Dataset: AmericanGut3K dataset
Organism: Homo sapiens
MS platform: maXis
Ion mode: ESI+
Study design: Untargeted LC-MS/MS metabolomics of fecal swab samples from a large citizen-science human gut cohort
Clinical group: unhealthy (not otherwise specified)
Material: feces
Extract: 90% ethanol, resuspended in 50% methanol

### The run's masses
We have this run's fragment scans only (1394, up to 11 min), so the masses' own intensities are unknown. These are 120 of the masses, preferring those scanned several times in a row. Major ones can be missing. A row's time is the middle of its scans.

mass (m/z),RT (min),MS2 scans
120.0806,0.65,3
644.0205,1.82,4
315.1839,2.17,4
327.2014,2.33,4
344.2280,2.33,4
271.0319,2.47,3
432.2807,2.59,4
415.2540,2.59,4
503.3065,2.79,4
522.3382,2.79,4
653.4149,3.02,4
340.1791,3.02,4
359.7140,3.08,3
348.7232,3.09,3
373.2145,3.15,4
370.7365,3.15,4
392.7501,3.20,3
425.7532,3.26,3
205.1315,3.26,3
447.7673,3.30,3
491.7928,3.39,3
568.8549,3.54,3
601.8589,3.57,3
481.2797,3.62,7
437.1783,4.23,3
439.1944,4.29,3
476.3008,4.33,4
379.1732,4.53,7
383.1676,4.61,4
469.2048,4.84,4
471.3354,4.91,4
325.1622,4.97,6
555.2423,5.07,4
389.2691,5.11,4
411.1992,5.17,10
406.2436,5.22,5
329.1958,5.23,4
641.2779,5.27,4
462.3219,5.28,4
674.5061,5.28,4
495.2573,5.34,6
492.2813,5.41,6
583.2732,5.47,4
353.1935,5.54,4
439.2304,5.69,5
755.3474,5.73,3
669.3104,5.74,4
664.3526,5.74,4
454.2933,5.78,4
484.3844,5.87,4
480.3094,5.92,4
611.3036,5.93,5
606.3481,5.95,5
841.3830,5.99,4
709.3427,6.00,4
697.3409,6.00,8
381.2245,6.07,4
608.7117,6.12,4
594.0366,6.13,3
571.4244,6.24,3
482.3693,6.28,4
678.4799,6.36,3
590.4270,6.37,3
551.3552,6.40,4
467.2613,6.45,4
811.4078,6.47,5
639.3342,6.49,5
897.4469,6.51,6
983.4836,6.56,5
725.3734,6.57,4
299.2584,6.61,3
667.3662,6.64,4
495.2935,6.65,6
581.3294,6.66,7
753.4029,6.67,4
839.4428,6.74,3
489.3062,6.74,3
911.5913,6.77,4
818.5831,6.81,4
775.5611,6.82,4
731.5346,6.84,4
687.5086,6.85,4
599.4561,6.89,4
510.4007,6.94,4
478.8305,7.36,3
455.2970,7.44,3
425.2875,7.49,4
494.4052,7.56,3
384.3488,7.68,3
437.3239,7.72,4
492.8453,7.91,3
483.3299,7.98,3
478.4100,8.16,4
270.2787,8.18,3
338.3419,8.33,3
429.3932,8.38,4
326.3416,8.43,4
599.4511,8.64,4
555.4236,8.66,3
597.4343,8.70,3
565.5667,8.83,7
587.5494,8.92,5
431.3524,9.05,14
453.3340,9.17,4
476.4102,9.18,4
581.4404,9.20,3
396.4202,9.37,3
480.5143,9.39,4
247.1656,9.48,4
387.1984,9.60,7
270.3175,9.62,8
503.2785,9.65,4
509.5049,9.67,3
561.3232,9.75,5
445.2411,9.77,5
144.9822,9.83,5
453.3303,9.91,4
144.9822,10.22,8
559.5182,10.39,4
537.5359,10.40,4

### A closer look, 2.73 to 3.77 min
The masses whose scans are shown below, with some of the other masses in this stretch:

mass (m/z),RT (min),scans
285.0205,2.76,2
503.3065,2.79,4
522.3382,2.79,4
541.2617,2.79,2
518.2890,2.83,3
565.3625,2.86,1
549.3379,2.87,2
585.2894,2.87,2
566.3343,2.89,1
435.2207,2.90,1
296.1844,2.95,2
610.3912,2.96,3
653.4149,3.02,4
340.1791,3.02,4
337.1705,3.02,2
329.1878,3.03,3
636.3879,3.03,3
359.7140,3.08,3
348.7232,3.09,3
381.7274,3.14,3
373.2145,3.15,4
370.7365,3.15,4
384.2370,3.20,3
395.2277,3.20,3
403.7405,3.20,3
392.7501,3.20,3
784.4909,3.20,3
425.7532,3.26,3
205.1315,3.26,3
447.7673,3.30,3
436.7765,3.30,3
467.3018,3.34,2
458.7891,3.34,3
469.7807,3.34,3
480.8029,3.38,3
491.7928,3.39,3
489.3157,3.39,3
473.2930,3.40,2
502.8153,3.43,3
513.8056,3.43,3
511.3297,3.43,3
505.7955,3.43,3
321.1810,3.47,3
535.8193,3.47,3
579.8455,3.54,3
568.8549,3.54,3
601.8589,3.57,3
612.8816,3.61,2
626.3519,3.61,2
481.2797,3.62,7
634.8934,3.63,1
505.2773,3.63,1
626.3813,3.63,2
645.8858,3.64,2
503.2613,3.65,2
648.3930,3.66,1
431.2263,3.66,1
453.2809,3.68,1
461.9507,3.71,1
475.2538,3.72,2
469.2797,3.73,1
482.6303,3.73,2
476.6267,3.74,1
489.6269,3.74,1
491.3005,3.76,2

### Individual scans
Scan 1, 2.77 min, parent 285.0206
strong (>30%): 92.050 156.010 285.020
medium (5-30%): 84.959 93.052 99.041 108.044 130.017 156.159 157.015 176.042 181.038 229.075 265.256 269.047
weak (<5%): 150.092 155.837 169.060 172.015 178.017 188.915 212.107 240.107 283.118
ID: [M+H]+ of C10H9ClN4O2S; probably Sulfachloropyridazine, Nc1ccc(S(=O)(=O)Nc2ccc(Cl)nn2)cc1 or a near isomer. Class: Benzene and substituted derivatives. This scan alone may not settle the call.
Peak assignments:
- 92.050: C6H6N+ (C4H4ClN3O2S lost)
- 108.044: C6H6NO+ (C4H4ClN3OS lost)
- 130.017: C4H5ClN3+ (C6H5NO2S lost)
- 156.010: C6H6NO2S+ (C4H4ClN3 lost)
- 172.015: C7H7ClNO2+ (C3H3N3S lost)
- 285.020: C10H10ClN4O2S+ (precursor)

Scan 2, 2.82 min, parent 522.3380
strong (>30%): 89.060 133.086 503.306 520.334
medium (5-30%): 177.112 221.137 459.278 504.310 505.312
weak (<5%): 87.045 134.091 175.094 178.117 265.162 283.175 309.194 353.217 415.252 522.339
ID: By mass alone: 133.086 C6H13O3+, 89.060 C4H9O2+. Commonly read as 133.086 (polyethylene glycol unit), 89.060 (polyethylene glycol unit), though other structures fit. No confident formula. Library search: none.

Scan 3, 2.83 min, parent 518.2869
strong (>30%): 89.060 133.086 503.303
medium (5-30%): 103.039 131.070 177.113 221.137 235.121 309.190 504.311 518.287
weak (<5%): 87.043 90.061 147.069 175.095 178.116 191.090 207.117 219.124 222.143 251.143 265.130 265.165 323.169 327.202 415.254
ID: By mass alone: 131.070 C6H11O3+, 103.039 C4H7O3+, 89.060 C4H9O2+. Commonly read as 89.060 (polyethylene glycol unit), though other structures fit. No confident formula. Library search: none.

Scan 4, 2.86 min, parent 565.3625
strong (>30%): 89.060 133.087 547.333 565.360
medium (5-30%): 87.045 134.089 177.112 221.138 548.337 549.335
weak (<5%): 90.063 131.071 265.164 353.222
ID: By mass alone: 89.060 C4H9O2+, 87.045 C4H7O2+. Commonly read as 89.060 (polyethylene glycol unit), though other structures fit. No confident formula. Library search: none.

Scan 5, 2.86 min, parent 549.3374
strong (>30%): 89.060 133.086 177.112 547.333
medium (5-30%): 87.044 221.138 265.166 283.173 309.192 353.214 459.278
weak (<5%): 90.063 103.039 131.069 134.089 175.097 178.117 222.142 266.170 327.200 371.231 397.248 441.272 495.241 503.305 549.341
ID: By mass alone: 133.086 C6H13O3+, 89.060 C4H9O2+, 87.044 C4H7O2+. Commonly read as 133.086 (polyethylene glycol unit), 89.060 (polyethylene glycol unit), though other structures fit. No confident formula. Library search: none.

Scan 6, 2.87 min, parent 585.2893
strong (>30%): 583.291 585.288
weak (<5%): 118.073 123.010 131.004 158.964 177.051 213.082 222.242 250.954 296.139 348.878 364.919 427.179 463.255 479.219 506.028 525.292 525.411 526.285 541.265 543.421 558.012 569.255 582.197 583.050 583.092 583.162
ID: Tentative composition C24H50KO13+. This scan alone may not settle the call.

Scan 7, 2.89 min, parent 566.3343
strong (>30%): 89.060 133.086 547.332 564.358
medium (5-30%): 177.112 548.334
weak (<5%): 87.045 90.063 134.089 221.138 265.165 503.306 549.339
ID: By mass alone: 133.086 C6H13O3+, 89.060 C4H9O2+. Commonly read as 133.086 (polyethylene glycol unit), 89.060 (polyethylene glycol unit), though other structures fit. No confident formula. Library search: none.

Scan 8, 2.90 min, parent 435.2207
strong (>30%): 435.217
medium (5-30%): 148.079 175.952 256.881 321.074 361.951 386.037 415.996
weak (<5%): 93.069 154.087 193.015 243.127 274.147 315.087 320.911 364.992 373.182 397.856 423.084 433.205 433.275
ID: Tentative composition C18H36NaO10+. Another ion of the same compound would help confirm this.

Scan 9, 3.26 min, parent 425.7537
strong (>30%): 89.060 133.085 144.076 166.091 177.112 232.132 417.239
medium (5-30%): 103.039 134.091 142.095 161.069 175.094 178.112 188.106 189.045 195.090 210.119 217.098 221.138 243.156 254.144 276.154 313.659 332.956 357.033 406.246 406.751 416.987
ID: By mass alone: 103.039 C4H7O3+, 89.060 C4H9O2+. Commonly read as 89.060 (polyethylene glycol unit), though other structures fit. No confident formula. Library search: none.

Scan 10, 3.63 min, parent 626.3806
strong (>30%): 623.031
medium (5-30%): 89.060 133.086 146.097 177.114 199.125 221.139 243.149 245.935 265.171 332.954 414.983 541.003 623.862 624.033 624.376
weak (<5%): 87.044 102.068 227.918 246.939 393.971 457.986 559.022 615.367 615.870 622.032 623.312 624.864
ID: By mass alone: 133.086 C6H13O3+, 89.060 C4H9O2+. Commonly read as 133.086 (polyethylene glycol unit), 89.060 (polyethylene glycol unit), though other structures fit. No confident formula. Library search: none.

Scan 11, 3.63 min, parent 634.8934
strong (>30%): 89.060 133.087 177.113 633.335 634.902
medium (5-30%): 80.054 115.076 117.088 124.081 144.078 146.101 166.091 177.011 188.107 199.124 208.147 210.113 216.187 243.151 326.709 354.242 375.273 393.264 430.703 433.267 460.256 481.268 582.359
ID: By mass alone: 115.076 C6H11O2+, 89.060 C4H9O2+. Commonly read as 89.060 (polyethylene glycol unit), though other structures fit. No confident formula. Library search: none.

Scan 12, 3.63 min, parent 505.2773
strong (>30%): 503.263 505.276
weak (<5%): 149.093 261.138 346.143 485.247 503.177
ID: Tentative composition C26H42NaO8+.

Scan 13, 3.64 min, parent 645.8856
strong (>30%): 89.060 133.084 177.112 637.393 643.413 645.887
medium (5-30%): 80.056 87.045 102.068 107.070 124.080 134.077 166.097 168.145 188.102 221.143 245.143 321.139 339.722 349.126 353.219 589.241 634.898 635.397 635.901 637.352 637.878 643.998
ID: By mass alone: 107.070 C4H11O3+, 89.060 C4H9O2+, 87.045 C4H7O2+. Commonly read as 89.060 (polyethylene glycol unit), though other structures fit. No confident formula. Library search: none.

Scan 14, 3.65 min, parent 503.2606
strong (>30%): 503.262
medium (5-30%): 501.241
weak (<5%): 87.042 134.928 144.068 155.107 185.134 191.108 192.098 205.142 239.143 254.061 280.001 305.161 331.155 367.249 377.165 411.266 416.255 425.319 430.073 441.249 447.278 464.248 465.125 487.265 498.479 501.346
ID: By mass alone: 155.107 C9H15O2+. No confident formula. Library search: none.

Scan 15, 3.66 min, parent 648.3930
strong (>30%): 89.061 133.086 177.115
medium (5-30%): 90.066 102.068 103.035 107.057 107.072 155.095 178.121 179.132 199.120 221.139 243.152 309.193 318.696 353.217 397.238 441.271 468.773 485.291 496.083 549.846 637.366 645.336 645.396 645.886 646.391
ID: Tentative composition C32H58NO12+. This scan alone may not settle the call.

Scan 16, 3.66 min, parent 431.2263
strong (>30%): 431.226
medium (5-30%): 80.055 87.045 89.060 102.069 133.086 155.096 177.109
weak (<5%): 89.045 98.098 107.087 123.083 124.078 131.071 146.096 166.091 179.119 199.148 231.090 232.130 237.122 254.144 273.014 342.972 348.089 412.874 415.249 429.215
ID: Tentative composition C19H36NaO9+. Another ion of the same compound would help confirm this.

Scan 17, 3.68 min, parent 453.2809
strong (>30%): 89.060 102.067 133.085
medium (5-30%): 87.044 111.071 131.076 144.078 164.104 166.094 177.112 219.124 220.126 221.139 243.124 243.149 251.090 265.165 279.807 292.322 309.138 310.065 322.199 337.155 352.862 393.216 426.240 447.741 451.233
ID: By mass alone: 89.060 C4H9O2+, 87.044 C4H7O2+. Commonly read as 89.060 (polyethylene glycol unit), though other structures fit. No confident formula. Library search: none.

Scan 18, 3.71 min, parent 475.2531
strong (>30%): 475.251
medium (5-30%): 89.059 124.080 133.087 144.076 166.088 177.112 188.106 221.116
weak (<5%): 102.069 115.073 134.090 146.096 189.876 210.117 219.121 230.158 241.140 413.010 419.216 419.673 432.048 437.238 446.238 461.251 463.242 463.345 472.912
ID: By mass alone: 146.096 C10H12N+, 144.076 C5H10N3O2+, 133.087 C6H13O3+, 89.059 C4H9O2+. Commonly read as 133.087 (polyethylene glycol unit), 89.059 (polyethylene glycol unit), though other structures fit. No confident formula. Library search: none.

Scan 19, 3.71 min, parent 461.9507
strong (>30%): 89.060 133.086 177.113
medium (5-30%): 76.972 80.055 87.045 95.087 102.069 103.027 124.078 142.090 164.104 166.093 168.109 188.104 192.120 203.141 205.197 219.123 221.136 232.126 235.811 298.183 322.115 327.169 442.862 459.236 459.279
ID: By mass alone: 89.060 C4H9O2+, 87.045 C4H7O2+. Commonly read as 89.060 (polyethylene glycol unit), though other structures fit. No confident formula. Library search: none.

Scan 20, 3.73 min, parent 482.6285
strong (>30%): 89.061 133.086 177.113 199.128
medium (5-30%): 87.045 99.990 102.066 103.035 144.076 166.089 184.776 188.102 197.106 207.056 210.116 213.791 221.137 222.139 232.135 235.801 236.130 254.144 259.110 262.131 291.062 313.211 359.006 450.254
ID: By mass alone: 144.076 C5H10N3O2+, 133.086 C6H13O3+, 87.045 C4H7O2+. Commonly read as 133.086 (polyethylene glycol unit), though other structures fit. No confident formula. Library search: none.

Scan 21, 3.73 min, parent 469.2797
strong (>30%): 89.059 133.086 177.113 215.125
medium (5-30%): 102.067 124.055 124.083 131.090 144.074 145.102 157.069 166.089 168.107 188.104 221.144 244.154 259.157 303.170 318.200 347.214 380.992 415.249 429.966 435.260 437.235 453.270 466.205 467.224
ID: Tentative composition C25H41O8+.

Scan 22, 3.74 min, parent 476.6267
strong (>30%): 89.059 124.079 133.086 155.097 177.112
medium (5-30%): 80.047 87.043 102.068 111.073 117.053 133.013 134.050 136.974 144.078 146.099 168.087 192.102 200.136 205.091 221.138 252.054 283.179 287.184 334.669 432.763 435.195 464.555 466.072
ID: By mass alone: 133.086 C6H13O3+, 89.059 C4H9O2+, 87.043 C4H7O2+. Commonly read as 133.086 (polyethylene glycol unit), 89.059 (polyethylene glycol unit), though other structures fit. No confident formula. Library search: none.

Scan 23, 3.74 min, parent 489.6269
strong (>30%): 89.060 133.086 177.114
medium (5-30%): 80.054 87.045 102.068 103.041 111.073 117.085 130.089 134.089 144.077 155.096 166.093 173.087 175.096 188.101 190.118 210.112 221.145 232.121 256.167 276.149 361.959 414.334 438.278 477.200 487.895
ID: By mass alone: 89.060 C4H9O2+, 87.045 C4H7O2+. Commonly read as 89.060 (polyethylene glycol unit), though other structures fit. No confident formula. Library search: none.

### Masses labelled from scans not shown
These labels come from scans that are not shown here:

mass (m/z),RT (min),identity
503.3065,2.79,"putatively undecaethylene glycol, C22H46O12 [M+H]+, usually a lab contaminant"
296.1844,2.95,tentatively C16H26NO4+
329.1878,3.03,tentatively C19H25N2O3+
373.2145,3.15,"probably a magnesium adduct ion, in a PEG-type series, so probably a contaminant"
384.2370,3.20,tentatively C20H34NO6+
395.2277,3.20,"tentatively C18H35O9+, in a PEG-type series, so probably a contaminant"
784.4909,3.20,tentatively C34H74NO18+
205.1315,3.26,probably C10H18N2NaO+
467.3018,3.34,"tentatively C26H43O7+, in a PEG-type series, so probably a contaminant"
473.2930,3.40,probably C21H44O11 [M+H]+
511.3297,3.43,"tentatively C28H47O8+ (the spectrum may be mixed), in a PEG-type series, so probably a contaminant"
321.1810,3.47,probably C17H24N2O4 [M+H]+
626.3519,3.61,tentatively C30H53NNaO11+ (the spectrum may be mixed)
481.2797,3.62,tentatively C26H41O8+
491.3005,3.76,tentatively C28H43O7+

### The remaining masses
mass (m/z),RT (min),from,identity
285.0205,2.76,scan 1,"likely Sulfachloropyridazine or an isomer, C10H9ClN4O2S [M+H]+, often an added standard"
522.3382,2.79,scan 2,not assigned
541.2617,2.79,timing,"probably [M+K]+ of the molecule that gives 503.3065 (putatively undecaethylene glycol), usually a lab contaminant"
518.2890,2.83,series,"likely a PEG-type polymer or detergent, in a series 44.026 Da apart in neutral mass"
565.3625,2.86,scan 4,not assigned
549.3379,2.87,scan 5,not assigned
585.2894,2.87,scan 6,tentatively C24H50KO13+
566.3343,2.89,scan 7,not assigned
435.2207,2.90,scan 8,tentatively C18H36NaO10+
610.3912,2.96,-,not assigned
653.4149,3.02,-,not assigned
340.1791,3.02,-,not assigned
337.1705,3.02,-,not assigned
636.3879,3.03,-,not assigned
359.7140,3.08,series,"likely a PEG-type polymer or detergent, in a series 44.026 Da apart in neutral mass"
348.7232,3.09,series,"likely a PEG-type polymer or detergent, in a series 44.026 Da apart in neutral mass"
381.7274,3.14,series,"likely a PEG-type polymer or detergent, in a series 44.026 Da apart in neutral mass"
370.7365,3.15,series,"likely a PEG-type polymer or detergent, in a series 44.026 Da apart in neutral mass"
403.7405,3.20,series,"likely a PEG-type polymer or detergent, in a series 44.026 Da apart in neutral mass"
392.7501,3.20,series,"likely a PEG-type polymer or detergent, in a series 44.026 Da apart in neutral mass"
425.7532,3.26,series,"likely a PEG-type polymer or detergent, in a series 44.026 Da apart in neutral mass"
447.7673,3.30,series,"likely a PEG-type polymer or detergent, in a series 44.026 Da apart in neutral mass"
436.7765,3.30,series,"likely a PEG-type polymer or detergent, in a series 44.026 Da apart in neutral mass"
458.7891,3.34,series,"likely a PEG-type polymer or detergent, in a series 44.026 Da apart in neutral mass"
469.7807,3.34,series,"likely a PEG-type polymer or detergent, in a series 44.026 Da apart in neutral mass"
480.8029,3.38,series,"likely a PEG-type polymer or detergent, in a series 44.026 Da apart in neutral mass"
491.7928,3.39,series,"likely a PEG-type polymer or detergent, in a series 44.026 Da apart in neutral mass"
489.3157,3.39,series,"likely a PEG-type polymer or detergent, in a series 44.026 Da apart in neutral mass"
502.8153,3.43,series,"likely a PEG-type polymer or detergent, in a series 44.026 Da apart in neutral mass"
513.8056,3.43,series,"likely a PEG-type polymer or detergent, in a series 44.026 Da apart in neutral mass"
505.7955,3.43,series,"likely a PEG-type polymer or detergent, in a series 44.026 Da apart in neutral mass"
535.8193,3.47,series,"likely a PEG-type polymer or detergent, in a series 44.026 Da apart in neutral mass"
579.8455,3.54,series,"likely a PEG-type polymer or detergent, in a series 44.026 Da apart in neutral mass"
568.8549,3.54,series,"likely a PEG-type polymer or detergent, in a series 44.026 Da apart in neutral mass"
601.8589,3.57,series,"likely a PEG-type polymer or detergent, in a series 44.026 Da apart in neutral mass"
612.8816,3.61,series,"likely a PEG-type polymer or detergent, in a series 44.026 Da apart in neutral mass"
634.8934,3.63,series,"likely a PEG-type polymer or detergent, in a series 44.026 Da apart in neutral mass"
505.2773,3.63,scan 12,tentatively C26H42NaO8+
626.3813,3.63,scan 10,not assigned
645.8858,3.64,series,"likely a PEG-type polymer or detergent, in a series 44.026 Da apart in neutral mass"
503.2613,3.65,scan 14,not assigned
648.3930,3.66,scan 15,tentatively C32H58NO12+
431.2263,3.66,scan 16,tentatively C19H36NaO9+
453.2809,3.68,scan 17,not assigned
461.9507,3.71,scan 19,not assigned
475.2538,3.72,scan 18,not assigned
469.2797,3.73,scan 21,tentatively C25H41O8+
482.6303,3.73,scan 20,not assigned
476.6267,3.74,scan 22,not assigned
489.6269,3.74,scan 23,not assigned

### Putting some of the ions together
- At 2.79 min, 2 masses probably come from one molecule, putatively undecaethylene glycol (C22H46O12), usually a lab contaminant: 503.3065 [M+H]+ and 541.2617 [M+K]+.